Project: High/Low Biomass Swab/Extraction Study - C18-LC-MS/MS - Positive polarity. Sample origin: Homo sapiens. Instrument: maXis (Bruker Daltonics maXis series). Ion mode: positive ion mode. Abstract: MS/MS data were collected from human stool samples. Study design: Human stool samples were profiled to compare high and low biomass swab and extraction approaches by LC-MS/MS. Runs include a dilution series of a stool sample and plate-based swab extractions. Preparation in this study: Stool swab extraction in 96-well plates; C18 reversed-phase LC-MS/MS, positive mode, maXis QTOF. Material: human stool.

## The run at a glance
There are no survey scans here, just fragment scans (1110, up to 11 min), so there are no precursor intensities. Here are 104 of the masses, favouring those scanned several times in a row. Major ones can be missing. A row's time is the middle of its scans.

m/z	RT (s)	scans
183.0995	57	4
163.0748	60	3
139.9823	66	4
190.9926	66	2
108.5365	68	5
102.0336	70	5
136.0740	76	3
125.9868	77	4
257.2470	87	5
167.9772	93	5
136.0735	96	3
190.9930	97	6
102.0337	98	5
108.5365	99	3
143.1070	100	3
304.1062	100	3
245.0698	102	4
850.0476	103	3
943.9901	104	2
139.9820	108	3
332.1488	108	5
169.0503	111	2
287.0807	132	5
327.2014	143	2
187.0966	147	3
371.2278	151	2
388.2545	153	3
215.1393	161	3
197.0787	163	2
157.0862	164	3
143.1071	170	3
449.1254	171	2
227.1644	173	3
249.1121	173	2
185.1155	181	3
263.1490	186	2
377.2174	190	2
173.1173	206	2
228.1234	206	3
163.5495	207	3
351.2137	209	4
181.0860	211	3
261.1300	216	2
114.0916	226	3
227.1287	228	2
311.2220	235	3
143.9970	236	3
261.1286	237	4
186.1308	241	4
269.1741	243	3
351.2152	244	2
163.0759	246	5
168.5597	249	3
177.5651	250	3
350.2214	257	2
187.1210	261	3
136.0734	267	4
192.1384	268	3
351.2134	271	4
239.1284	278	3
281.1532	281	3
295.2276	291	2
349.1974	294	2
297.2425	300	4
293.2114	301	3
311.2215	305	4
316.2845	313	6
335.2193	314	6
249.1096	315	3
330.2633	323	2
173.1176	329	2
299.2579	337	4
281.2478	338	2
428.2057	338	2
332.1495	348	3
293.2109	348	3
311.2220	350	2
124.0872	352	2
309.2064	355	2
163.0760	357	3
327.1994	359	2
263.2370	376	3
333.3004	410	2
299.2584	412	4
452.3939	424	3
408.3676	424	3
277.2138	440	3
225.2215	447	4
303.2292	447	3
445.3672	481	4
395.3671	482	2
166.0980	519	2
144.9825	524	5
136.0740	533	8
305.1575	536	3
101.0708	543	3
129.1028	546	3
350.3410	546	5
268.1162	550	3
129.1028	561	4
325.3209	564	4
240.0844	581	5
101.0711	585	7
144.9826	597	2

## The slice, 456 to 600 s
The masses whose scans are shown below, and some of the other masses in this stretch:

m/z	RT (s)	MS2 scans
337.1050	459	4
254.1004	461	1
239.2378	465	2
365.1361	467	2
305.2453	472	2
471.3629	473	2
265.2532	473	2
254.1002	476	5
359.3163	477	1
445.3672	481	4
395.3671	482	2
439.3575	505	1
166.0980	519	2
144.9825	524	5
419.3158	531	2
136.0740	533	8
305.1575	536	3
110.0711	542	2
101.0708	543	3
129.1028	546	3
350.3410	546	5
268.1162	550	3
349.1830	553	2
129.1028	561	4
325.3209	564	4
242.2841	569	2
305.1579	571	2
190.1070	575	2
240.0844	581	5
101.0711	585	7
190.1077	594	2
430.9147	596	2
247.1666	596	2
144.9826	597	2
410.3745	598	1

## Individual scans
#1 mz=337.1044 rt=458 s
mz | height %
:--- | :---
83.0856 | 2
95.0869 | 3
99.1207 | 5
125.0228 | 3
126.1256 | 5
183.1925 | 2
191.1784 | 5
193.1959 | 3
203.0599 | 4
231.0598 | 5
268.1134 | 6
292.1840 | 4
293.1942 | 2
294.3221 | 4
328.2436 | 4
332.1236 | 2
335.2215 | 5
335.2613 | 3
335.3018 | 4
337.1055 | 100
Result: Best ion formula, uncertain: C18H18NaO5+. Another ion of the same compound would help confirm this.

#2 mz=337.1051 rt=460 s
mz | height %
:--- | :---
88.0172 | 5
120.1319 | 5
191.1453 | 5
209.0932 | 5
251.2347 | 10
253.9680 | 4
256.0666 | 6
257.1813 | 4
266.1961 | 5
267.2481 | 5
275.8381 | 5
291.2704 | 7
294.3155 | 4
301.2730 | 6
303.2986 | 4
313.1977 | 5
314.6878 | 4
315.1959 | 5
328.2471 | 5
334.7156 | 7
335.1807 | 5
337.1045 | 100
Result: Best ion formula, uncertain: C18H18NaO5+. Another ion of the same compound would help confirm this.

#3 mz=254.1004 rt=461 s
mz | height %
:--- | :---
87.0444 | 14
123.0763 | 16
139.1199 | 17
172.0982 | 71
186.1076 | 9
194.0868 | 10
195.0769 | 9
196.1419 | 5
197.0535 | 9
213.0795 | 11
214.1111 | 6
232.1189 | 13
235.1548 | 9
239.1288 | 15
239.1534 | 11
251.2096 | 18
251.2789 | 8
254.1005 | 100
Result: Best ion formula, uncertain: C10H17NNaO5+. This scan alone may not settle the call.

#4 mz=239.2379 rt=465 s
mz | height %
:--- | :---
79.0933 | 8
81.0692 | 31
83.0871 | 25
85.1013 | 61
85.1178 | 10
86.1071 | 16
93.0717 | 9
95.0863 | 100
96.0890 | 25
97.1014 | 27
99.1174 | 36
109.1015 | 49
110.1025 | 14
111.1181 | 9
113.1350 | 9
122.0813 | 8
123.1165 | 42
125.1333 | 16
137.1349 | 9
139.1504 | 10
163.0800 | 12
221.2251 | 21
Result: Composition C16H31O+; not identified further. Confidence 1.00.
Assigned peaks:
81.0692 = C6H9+
83.0871 = C6H11+
85.1013 = C6H13+
95.0863 = C7H11+
97.1014 = C7H13+
99.1174 = C7H15+
109.1015 = C8H13+
111.1181 = C8H15+
123.1165 = C9H15+
125.1333 = C9H17+
221.2251 = C16H29+ (loss of H2O)

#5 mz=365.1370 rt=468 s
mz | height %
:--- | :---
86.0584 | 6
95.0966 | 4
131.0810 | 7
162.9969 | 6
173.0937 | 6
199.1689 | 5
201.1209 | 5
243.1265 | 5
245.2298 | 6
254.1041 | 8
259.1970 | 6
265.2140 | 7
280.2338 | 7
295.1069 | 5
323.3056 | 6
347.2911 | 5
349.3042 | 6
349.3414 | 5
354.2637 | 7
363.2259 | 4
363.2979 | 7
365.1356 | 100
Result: Composition C20H22NaO5+; not identified further. Another ion of the same compound would help confirm this.

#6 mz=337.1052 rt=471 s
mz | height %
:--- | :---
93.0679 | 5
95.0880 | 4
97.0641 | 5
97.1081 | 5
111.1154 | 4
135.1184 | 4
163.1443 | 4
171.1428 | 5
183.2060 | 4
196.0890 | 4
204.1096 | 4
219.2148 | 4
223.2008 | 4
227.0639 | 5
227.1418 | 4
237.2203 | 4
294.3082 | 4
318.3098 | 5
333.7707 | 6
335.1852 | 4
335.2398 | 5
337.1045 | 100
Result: Best ion formula, uncertain: C18H18NaO5+.

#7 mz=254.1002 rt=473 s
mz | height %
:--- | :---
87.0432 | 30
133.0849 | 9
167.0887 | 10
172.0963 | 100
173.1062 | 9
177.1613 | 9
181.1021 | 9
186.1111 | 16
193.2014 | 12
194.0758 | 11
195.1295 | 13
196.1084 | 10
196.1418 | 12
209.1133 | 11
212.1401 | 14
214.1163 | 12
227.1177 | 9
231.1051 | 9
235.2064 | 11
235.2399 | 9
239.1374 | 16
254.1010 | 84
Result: [M+Na]+ of C10H17NO5; best candidate, uncertain: 2-[acetyl(2-acetyloxyethyl)amino]ethyl acetate, CC(=O)OCCN(CCOC(C)=O)C(C)=O. This scan alone may not settle the call. Confidence 0.58.
Candidates for C10H17NO5 [M+Na]+, with the chance of each:
2-[acetyl(2-acetyloxyethyl)amino]ethyl acetate, CC(=O)OCCN(CCOC(C)=O)C(C)=O, p=0.58
something else, p=0.42
Assigned peaks:
87.0432 = C4H7O2+
133.0849 = C6H13O3+
172.0963 = C8H14NO3+ (loss of C2H3NaO2)
254.1010 = precursor

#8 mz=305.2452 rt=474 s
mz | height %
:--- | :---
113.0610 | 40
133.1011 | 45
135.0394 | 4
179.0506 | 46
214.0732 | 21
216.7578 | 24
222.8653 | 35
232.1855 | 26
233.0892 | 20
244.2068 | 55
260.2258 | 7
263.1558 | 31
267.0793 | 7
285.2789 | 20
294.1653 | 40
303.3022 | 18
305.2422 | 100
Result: Composition C18H34NaO2+; not identified further. Another ion of the same compound would help confirm this.

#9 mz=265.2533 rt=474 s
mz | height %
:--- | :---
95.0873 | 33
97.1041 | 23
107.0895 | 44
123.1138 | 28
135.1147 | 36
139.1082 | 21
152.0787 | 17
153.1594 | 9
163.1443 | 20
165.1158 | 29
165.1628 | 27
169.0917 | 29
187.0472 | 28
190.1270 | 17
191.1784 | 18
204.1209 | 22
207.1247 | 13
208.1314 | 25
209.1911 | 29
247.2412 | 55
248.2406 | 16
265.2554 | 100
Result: Composition C18H33O+; not identified further. Some main peaks are unassigned, so the spectrum may be mixed.

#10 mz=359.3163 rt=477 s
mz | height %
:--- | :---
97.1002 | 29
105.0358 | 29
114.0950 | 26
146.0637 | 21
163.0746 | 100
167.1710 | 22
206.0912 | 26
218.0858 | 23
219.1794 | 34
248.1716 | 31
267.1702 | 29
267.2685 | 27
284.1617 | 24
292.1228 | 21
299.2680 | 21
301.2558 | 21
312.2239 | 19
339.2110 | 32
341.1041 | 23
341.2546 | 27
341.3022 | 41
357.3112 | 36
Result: Best ion formula, uncertain: C21H43O4+. Some main peaks are unassigned, so the spectrum may be mixed.

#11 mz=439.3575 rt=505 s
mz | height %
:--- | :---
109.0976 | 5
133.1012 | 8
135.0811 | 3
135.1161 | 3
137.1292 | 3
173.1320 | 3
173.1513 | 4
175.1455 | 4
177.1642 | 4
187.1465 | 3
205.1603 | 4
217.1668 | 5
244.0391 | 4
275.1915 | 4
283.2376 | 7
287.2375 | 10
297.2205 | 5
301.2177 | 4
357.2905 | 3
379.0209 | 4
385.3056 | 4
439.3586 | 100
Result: Best ion formula, uncertain: C30H47O2+.

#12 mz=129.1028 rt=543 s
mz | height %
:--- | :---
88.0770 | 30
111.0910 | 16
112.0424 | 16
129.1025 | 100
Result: Composition C6H13N2O+; not identified further. Confidence 0.98.
Assigned peaks:
88.0770 = C4H10NO+ (loss of C2H3N)
111.0910 = C6H11N2+ (loss of H2O)
129.1025 = precursor

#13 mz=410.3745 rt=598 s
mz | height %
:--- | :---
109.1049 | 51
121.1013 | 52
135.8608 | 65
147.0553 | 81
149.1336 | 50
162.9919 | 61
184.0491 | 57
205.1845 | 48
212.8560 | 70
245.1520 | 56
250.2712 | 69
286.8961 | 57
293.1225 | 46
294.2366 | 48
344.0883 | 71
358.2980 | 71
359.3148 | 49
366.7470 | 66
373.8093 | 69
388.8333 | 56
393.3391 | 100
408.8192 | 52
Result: Fragments with one fitting formula: 149.1336 C11H17+, 121.1013 C9H13+.

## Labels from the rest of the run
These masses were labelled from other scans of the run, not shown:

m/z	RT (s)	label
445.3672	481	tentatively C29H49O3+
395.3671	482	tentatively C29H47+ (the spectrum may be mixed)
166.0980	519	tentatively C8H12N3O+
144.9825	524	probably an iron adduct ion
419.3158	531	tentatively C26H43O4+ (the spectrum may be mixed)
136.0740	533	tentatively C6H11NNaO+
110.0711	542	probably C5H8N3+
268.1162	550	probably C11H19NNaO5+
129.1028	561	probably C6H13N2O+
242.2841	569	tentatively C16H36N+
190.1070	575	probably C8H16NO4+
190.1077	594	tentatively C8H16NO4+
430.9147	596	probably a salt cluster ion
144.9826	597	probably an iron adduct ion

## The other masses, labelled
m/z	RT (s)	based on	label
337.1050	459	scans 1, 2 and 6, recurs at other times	tentatively C18H18NaO5+ (perhaps background, or a peak's tail)
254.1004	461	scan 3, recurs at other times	tentatively C10H17NNaO5+ (perhaps background, or a peak's tail)
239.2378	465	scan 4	C16H31O+
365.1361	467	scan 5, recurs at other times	probably C20H22NaO5+ (perhaps background, or a peak's tail)
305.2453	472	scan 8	probably C18H34NaO2+
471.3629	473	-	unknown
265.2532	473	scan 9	probably C18H33O+ (the spectrum may be mixed)
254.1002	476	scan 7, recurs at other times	tentatively 2-[acetyl(2-acetyloxyethyl)amino]ethyl acetate, C10H17NO5 [M+Na]+, usually a lab contaminant (perhaps background, or a peak's tail)
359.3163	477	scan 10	tentatively C21H43O4+ (the spectrum may be mixed)
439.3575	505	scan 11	tentatively C30H47O2+
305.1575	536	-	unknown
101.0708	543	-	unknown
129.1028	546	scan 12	C6H13N2O+
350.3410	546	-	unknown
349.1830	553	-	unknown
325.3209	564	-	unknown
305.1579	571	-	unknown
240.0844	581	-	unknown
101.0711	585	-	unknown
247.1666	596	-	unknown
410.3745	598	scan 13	unknown